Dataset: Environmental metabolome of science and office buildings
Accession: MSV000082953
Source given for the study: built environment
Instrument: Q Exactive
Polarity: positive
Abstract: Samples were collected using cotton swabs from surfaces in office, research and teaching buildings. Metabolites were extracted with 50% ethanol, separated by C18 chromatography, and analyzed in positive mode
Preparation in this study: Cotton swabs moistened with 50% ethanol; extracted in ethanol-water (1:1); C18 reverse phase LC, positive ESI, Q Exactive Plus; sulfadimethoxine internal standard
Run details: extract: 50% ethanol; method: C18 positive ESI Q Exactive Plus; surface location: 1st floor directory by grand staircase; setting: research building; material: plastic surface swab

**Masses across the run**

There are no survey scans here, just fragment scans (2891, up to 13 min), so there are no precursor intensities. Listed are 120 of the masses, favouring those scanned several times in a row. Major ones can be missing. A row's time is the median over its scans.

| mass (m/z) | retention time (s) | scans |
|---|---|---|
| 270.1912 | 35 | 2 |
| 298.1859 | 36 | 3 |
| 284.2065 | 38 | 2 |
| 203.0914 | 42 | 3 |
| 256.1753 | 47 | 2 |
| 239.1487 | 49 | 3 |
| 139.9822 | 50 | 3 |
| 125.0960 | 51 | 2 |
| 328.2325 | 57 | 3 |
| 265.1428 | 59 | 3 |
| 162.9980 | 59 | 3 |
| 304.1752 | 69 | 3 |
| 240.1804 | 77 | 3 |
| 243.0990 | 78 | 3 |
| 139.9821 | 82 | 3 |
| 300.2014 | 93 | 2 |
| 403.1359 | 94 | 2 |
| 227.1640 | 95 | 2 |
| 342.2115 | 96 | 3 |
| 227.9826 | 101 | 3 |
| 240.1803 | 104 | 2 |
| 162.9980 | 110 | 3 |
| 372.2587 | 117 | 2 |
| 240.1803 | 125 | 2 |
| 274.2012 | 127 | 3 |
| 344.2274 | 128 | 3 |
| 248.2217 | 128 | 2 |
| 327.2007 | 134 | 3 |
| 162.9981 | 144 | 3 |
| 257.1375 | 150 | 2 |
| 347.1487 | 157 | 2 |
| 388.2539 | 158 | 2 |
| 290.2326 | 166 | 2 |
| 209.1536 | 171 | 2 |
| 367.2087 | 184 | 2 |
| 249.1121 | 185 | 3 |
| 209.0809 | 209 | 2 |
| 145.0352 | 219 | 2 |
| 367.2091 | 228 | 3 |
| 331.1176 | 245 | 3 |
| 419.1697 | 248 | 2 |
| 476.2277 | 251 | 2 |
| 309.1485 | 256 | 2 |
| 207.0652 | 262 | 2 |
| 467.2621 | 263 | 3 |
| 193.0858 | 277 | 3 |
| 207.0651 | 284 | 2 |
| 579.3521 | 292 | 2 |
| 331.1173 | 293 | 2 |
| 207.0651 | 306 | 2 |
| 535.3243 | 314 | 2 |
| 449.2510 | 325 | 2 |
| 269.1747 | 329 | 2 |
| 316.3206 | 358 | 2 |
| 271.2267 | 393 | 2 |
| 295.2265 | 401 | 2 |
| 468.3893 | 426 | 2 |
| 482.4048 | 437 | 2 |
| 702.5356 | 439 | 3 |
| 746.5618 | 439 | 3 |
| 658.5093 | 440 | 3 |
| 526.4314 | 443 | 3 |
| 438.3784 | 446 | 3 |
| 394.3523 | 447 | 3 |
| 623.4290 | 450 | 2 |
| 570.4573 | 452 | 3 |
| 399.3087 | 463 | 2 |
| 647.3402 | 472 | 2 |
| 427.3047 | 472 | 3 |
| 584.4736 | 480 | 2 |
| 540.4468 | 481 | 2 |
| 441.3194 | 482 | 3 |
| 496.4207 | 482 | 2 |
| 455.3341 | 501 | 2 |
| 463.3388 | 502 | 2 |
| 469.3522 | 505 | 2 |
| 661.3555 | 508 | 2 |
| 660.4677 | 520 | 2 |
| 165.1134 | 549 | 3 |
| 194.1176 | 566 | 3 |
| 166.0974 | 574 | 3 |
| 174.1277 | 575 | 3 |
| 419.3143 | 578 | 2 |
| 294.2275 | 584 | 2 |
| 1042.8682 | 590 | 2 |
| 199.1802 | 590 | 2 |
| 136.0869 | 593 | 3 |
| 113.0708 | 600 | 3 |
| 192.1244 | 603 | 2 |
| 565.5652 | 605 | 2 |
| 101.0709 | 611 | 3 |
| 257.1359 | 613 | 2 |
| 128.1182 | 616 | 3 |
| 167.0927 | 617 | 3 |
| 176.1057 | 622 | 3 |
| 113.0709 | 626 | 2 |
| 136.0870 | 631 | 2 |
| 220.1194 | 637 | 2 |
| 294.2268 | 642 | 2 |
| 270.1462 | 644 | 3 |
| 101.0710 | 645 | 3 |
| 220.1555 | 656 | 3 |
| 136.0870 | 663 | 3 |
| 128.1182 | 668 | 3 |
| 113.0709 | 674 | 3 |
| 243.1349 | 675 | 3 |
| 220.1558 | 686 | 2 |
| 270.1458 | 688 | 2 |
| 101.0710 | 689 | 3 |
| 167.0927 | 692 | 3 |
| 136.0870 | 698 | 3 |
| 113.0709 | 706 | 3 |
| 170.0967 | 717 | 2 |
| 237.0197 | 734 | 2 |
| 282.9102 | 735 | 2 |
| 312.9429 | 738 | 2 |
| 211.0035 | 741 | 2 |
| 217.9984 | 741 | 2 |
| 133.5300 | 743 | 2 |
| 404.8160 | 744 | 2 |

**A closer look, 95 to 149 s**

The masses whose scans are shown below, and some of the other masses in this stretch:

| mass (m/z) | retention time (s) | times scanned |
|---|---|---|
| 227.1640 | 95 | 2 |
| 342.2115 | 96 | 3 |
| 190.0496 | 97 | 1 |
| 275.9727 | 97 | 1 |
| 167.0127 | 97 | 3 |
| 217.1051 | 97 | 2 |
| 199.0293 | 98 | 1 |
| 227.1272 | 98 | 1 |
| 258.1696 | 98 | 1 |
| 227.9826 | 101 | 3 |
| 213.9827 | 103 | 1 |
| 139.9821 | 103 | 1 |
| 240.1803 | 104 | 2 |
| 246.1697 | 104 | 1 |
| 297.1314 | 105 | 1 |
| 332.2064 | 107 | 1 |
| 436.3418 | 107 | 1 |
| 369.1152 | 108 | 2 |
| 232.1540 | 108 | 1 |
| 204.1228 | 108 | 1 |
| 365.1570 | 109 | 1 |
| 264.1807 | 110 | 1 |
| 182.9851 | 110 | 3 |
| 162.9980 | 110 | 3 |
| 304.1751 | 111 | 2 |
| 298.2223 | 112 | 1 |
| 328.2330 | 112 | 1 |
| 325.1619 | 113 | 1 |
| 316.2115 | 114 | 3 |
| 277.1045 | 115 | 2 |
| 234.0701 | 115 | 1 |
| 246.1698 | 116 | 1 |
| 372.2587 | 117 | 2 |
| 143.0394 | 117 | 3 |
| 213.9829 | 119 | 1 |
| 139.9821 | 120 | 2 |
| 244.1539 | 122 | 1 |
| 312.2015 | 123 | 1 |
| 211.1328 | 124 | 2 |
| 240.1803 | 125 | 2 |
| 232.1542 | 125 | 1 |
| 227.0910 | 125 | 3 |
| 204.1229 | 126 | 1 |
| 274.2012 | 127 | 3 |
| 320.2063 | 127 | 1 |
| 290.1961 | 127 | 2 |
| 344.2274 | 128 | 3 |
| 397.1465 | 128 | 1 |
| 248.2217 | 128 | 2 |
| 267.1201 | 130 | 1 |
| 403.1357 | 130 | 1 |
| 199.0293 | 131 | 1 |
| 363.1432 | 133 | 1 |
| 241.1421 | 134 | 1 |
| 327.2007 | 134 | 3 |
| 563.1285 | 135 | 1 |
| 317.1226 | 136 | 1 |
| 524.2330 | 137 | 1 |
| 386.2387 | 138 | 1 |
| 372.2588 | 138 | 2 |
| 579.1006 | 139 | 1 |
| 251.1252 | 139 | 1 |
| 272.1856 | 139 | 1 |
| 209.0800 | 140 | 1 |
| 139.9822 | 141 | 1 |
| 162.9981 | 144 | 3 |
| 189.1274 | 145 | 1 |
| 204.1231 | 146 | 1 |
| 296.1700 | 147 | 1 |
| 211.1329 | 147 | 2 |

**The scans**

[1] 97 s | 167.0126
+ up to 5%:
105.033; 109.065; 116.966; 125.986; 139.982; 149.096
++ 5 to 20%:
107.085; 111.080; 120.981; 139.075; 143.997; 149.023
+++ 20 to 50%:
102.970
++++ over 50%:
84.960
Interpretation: Reads as inorganic or metal-containing ion.

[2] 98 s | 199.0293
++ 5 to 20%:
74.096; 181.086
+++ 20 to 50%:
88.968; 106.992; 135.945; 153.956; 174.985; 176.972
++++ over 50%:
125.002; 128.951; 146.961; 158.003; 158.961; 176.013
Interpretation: No confident match or formula.

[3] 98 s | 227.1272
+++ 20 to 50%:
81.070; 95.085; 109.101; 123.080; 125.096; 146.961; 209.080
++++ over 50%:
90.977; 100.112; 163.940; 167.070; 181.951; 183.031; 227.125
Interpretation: Neutral losses: C5H8O4 to 95.085, C6H10O4 to 81.070. Fragments with one fitting formula: 125.096 C8H13O+, 123.080 C8H11O+, 109.101 C8H13+, 95.085 C7H11+, 81.070 C6H9+.

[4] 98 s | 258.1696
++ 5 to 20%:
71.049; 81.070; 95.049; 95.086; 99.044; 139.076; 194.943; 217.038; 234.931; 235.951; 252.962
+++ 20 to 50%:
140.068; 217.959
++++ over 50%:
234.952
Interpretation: Tentative composition C13H24NO4+. Some main peaks are unassigned, so the spectrum may be mixed.

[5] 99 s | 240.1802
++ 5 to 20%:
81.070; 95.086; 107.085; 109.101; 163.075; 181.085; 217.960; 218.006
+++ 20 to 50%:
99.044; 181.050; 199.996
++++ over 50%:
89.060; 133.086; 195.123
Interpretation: Likely formula C10H22O5 ([M+NH4]+, ion C10H26NO5+). A better scan would help confirm this.
Peak assignments: 81.070 = C6H9+; 89.060 = C4H9O2+; 95.086 = C7H11+; 99.044 = C5H7O2+; 107.085 = C8H11+; 109.101 = C8H13+; 195.123 = C8H19O5+ loss of C2H7N

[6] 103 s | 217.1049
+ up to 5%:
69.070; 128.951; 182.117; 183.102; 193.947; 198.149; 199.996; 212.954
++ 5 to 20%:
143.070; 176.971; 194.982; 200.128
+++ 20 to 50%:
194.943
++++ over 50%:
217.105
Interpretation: Tentative composition C9H14N4NaO+. A better scan would help confirm this.

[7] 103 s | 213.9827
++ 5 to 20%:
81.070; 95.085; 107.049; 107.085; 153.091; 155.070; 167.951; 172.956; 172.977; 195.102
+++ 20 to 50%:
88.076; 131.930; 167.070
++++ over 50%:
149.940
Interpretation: No confident match or formula.

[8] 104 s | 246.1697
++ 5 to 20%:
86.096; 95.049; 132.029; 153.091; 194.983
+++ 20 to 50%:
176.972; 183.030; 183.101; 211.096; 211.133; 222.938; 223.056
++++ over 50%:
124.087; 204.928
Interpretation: Likely formula C12H20O4 ([M+NH4]+, ion C12H24NO4+). Some main peaks are unassigned, so the spectrum may be mixed.

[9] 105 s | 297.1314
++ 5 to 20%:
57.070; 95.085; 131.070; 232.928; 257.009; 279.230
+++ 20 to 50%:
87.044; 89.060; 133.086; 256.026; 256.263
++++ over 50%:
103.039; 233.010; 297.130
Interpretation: Fragments with one fitting formula: 133.086 C6H13O3+, 131.070 C6H11O3+, 103.039 C4H7O3+, 95.085 C7H11+, 89.060 C4H9O2+, 87.044 C4H7O2+, 57.070 C4H9+.

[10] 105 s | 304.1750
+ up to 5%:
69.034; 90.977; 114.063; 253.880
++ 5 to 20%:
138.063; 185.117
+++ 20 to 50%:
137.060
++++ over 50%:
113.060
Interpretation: [M+NH4]+ of C14H22O6, probably C=C(C)C(=O)OCCOCCOCCOC(=O)C(=C)C.
Peak assignments: 113.060 = C6H9O2+ (*CCOC(=O)C(=C)C); 137.060 = C8H9O2+; 185.117 = C10H17O3+
Candidates for C14H22O6 [M+NH4]+, with the chance of each: C=C(C)C(=O)OCCOCCOCCOC(=O)C(=C)C: 76%; something else: 24%

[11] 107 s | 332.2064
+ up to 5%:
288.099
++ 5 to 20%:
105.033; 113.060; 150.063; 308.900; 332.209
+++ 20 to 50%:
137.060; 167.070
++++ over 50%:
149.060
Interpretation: Likely formula C16H26O6 ([M+NH4]+, ion C16H30NO6+). A better scan would help confirm this.
Peak assignments: 105.033 = C7H5O+; 113.060 = C6H9O2+; 137.060 = C8H9O2+; 149.060 = C9H9O2+; 167.070 = C9H11O3+; 332.209 = precursor

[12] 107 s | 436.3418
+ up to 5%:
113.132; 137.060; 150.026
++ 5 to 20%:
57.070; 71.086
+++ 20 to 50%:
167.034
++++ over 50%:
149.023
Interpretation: Likely formula C26H42O4 ([M+NH4]+, ion C26H46NO4+).
Peak assignments: 57.070 = C4H9+; 71.086 = C5H11+; 149.023 = C8H5O3+; 167.034 = C8H7O4+
Candidates for C26H42O4 [M+NH4]+, with the chance of each: Dinonyl phthalate, CCCCCCCCCOC(=O)c1ccccc1C(=O)OCCCCCCCCC: 11%; Octyl decyl phthalate, CCCCCCCCCCOC(=O)c1ccccc1C(=O)OCCCCCCCC: 5%; 1-O-heptyl 2-O-undecyl benzene-1,2-dicarboxylate, CCCCCCCCCCCOC(=O)c1ccccc1C(=O)OCCCCCCC: 4%; bis(2-ethylheptyl) benzene-1,2-dicarboxylate, CCCCCC(CC)COC(=O)c1ccccc1C(=O)OCC(CC)CCCCC: 3%; something else: 77%

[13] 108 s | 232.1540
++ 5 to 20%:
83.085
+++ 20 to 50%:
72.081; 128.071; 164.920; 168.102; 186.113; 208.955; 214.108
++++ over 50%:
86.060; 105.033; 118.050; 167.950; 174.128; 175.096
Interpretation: The ion is C11H22NO4+. A better scan would help confirm this.
Peak assignments: 72.081 = C4H10N+; 83.085 = C6H11+; 86.060 = C4H8NO+; 105.033 = C7H5O+; 118.050 = C4H8NO3+; 128.071 = C6H10NO2+; 168.102 = C9H14NO2+; 175.096 = C8H15O4+ loss of C3H7N; 186.113 = C9H16NO3+ loss of C2H6O

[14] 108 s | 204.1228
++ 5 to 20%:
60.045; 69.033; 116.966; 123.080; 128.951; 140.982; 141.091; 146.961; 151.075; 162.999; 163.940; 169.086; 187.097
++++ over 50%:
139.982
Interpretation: Likely formula C9H14O4 ([M+NH4]+, ion C9H18NO4+). Some main peaks are unassigned, so the spectrum may be mixed.

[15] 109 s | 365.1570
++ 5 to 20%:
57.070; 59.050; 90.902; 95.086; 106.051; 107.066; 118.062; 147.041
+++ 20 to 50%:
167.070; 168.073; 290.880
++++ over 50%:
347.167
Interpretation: Fragments with one fitting formula: 95.086 C7H11+, 59.050 C3H7O+, 57.070 C4H9+.

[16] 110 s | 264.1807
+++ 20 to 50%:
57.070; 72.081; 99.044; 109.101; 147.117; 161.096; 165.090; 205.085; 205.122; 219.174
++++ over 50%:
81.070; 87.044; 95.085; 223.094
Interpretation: Tentative composition C12H26NO5+. This ion alone may not settle the call.
Peak assignments: 57.070 = C4H9+; 72.081 = C4H10N+; 81.070 = C6H9+; 87.044 = C4H7O2+; 95.085 = C7H11+; 99.044 = C5H7O2+; 109.101 = C8H13+; 147.117 = C11H15+; 161.096 = C11H13O+; 165.090 = C10H13O2+

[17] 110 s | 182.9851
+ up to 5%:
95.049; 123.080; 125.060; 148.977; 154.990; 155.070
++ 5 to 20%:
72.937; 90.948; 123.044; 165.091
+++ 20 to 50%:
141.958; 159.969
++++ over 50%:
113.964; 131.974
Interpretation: Reads as inorganic or metal-containing ion.

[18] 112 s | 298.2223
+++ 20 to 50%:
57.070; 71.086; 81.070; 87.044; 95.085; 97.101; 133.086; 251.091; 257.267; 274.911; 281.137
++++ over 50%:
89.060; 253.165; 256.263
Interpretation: Likely formula C13H28O6 ([M+NH4]+, ion C13H32NO6+). A better scan would help confirm this.
Peak assignments: 57.070 = C4H9+; 71.086 = C5H11+; 81.070 = C6H9+; 87.044 = C4H7O2+; 89.060 = C4H9O2+; 95.085 = C7H11+; 97.101 = C7H13+; 133.086 = C6H13O3+; 253.165 = C11H25O6+ loss of C2H7N

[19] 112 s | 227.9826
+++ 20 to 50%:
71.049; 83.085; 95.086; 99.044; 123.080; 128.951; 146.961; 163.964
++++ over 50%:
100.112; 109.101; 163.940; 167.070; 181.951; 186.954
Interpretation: Likely iron adduct ion: FeC6H8N2O4+. A better scan would help confirm this.

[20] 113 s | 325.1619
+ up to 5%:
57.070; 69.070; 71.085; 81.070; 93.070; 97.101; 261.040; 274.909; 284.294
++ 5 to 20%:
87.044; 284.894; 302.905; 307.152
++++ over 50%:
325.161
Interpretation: Tentative composition C15H26NaO6+. A better scan would help confirm this.

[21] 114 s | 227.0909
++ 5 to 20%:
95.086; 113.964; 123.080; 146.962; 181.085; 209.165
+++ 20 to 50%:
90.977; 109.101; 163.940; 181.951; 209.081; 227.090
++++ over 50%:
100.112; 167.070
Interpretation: Likely formula C11H14O5 ([M+H]+, ion C11H15O5+).

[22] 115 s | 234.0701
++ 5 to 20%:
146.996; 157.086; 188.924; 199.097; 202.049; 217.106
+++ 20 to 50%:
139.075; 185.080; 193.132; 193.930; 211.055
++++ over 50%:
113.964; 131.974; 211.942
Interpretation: No annotation.

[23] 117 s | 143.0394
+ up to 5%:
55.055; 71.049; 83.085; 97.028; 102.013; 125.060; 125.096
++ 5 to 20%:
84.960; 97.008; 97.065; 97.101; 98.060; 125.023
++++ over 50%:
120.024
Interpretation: Fragments with one fitting formula: 98.060 C5H8NO+, 97.065 C6H9O+.

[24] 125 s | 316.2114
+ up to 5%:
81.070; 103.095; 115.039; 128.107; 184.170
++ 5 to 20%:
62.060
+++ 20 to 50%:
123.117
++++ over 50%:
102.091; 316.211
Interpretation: Likely formula C16H29NO5 ([M+H]+, ion C16H30NO5+).
Peak assignments: 62.060 = C2H8NO+; 81.070 = C6H9+; 102.091 = C5H12NO+; 123.117 = C9H15+; 316.211 = precursor
Candidates for C16H29NO5 [M+H]+, with the chance of each: COC(=O)CCC(=O)OCCN1C(C)(C)CC(O)CC1(C)C: 11%; CC1(C)CC(OC(=O)CCCC(=O)O)CC(C)(C)N1CCO (in silico): 3%; COC(=O)CCC(=O)OC1CC(C)(C)N(CCO)C(C)(C)C1 (in silico): 3%; something else: 83%

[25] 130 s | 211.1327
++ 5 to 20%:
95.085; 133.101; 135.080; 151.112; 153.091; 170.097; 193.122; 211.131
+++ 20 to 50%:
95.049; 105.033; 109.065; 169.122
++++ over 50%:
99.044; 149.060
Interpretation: The ion is C12H19O3+.
Peak assignments: 95.049 = C6H7O+; 95.085 = C7H11+; 99.044 = C5H7O2+; 105.033 = C7H5O+; 109.065 = C7H9O+; 133.101 = C10H13+ loss of C2H6O3; 135.080 = C9H11O+ loss of C3H8O2; 149.060 = C9H9O2+; 151.112 = C10H15O+ loss of C2H4O2; 153.091 = C9H13O2+ loss of C3H6O; 169.122 = C10H17O2+ loss of C2H2O; 193.122 = C12H17O2+ loss of H2O; 211.131 = precursor

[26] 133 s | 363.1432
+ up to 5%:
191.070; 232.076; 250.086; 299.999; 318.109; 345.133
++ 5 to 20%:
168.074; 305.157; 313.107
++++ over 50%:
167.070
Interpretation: Likely formula C19H22O7 ([M+H]+, ion C19H23O7+).
Peak assignments: 167.070 = C9H11O3+; 313.107 = C18H17O5+; 345.133 = C19H21O6+ loss of H2O

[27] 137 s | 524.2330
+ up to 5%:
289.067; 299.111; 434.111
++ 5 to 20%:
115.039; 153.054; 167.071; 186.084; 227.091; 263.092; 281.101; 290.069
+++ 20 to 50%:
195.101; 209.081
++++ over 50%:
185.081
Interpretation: Likely formula C22H34O13 ([M+NH4]+, ion C22H38NO13+).
Peak assignments: 115.039 = C5H7O3+; 153.054 = C8H9O3+; 167.071 = C9H11O3+; 185.081 = C9H13O4+; 195.101 = C11H15O3+; 209.081 = C11H13O4+; 227.091 = C11H15O5+; 263.092 = C14H15O5+; 281.101 = C14H17O6+

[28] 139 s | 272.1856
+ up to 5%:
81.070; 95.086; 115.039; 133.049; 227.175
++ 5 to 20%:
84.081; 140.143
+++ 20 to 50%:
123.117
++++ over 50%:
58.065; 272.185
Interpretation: The ion is C14H26NO4+.
Peak assignments: 58.065 = C3H8N+; 81.070 = C6H9+; 84.081 = C5H10N+; 115.039 = C5H7O3+; 123.117 = C9H15+; 140.143 = C9H18N+; 272.185 = precursor

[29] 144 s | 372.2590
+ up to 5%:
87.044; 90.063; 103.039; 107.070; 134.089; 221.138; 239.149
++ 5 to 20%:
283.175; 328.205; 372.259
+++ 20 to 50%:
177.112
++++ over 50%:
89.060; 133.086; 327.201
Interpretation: Likely formula C16H34O8 ([M+NH4]+, ion C16H38NO8+).
Peak assignments: 89.060 = C4H9O2+; 103.039 = C4H7O3+; 133.086 = C6H13O3+; 177.112 = C8H17O4+; 239.149 = C10H23O6+; 283.175 = C12H27O7+ loss of C4H11NO; 327.201 = C14H31O8+ loss of C2H7N; 372.259 = precursor
Candidates for C16H34O8 [M+NH4]+, with the chance of each: CCOCCOCCOCCOCCOCCOCCOCCO: 20%; something else: 80%

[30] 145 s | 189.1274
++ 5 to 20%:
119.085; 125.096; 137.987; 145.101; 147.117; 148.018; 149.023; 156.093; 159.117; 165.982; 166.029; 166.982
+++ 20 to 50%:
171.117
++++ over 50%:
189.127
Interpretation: The ion is C13H17O+.
Peak assignments: 119.085 = C9H11+ loss of C4H6O; 125.096 = C8H13O+ loss of C5H4; 145.101 = C11H13+ loss of C2H4O; 147.117 = C11H15+ loss of C2H2O; 156.093 = C12H12+•; 159.117 = C12H15+ loss of CH2O; 171.117 = C13H15+ loss of H2O; 189.127 = precursor

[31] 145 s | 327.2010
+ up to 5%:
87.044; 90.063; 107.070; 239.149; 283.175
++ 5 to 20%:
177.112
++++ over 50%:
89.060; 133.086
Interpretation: The ion is C14H31O8+. Class: Organooxygen compounds.
Peak assignments: 89.060 = C4H9O2+; 133.086 = C6H13O3+; 177.112 = C8H17O4+; 283.175 = C12H27O7+ loss of C2H4O

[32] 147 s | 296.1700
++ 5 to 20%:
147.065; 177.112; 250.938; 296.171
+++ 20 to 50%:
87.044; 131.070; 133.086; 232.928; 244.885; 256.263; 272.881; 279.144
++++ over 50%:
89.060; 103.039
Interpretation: Likely formula C12H22O7 ([M+NH4]+, ion C12H26NO7+).
Peak assignments: 87.044 = C4H7O2+; 89.060 = C4H9O2+; 103.039 = C4H7O3+; 131.070 = C6H11O3+; 133.086 = C6H13O3+; 147.065 = C6H11O4+; 177.112 = C8H17O4+; 279.144 = C12H23O7+ loss of NH3; 296.171 = precursor
Candidates for C12H22O7 [M+NH4]+, with the chance of each: 1,4,7,10,13,16-hexaoxacyclooctadecan-2-one, O=C1COCCOCCOCCOCCOCCO1: 49%; something else: 51%

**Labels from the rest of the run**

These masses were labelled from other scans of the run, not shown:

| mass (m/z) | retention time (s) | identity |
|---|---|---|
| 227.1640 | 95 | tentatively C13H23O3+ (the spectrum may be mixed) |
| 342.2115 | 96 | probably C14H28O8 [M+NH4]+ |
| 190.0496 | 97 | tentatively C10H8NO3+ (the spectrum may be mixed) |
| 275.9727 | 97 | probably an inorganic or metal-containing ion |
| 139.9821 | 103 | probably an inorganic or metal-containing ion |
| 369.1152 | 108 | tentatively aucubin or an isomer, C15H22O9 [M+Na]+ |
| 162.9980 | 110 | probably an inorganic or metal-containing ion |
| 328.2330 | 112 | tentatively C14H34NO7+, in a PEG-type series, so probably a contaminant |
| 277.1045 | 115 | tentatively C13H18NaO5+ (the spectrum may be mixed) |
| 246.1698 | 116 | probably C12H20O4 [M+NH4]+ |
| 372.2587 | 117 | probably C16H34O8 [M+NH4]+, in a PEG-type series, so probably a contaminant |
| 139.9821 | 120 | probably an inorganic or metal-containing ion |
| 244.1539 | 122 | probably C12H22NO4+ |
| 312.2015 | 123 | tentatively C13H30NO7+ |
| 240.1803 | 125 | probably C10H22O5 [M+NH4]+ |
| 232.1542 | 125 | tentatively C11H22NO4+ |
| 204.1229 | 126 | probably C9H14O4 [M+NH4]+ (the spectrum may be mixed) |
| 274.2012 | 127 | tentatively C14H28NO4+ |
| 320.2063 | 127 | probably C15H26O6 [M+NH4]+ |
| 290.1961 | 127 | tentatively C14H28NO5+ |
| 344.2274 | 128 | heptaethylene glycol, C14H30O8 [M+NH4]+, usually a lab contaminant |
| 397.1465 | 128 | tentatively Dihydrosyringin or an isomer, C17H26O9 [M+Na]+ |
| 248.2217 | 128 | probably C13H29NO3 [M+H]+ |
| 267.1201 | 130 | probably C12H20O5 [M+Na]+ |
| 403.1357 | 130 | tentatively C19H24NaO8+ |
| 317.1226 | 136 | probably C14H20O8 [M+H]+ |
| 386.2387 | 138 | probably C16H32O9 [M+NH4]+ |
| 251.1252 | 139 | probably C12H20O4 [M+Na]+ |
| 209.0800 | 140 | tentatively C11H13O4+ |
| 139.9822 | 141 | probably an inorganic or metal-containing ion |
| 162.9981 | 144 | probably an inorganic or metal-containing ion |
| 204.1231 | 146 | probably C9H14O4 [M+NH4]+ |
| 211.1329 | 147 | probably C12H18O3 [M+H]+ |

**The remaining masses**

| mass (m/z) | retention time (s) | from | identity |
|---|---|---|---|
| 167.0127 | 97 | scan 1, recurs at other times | probably an inorganic or metal-containing ion (perhaps background, or a peak's tail) |
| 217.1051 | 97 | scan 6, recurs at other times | tentatively C9H14N4NaO+ (perhaps background, or a peak's tail) |
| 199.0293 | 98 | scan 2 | unknown |
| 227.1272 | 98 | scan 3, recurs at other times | unknown (perhaps background, or a peak's tail) |
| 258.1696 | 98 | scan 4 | tentatively C13H24NO4+ (the spectrum may be mixed) |
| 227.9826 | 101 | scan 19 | probably an iron adduct ion |
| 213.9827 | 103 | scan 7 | unknown |
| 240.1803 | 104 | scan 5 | probably C10H22O5 [M+NH4]+ |
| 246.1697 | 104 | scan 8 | probably C12H20O4 [M+NH4]+ (the spectrum may be mixed) |
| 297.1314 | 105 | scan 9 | unknown |
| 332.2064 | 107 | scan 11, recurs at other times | probably C16H26O6 [M+NH4]+ (perhaps background, or a peak's tail) |
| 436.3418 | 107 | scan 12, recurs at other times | probably C26H42O4 [M+NH4]+ (perhaps background, or a peak's tail) |
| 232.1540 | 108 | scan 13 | probably C11H22NO4+ |
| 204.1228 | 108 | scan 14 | probably C9H14O4 [M+NH4]+ (the spectrum may be mixed) |
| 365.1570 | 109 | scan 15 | unknown |
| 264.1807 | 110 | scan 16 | tentatively C12H26NO5+ |
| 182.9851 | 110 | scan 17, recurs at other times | probably an inorganic or metal-containing ion (perhaps background, or a peak's tail) |
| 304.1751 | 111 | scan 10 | likely C=C(C)C(=O)OCCOCCOCCOC(=O)C(=C)C, C14H22O6 [M+NH4]+, usually a lab contaminant |
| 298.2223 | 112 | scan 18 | probably C13H28O6 [M+NH4]+ |
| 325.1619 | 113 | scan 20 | tentatively C15H26NaO6+ |
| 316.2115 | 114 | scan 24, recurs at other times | probably C16H29NO5 [M+H]+ (perhaps background, or a peak's tail) |
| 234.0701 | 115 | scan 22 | unknown |
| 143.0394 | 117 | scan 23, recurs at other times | unknown (perhaps background, or a peak's tail) |
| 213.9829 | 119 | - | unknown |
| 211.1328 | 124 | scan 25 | C12H19O3+ |
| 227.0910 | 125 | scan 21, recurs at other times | probably C11H14O5 [M+H]+ (perhaps background, or a peak's tail) |
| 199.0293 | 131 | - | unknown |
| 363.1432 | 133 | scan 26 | probably C19H22O7 [M+H]+ |
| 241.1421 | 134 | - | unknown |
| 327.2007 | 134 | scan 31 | C14H31O8+ |
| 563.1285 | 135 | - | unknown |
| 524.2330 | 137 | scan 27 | probably C22H34O13 [M+NH4]+ |
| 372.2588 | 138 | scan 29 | probably C16H34O8 [M+NH4]+, in a PEG-type series, so probably a contaminant |
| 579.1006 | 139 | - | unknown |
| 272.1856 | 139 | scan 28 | C14H26NO4+ |
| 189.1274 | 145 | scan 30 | C13H17O+ |
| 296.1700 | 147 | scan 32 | probably C12H22O7 [M+NH4]+ |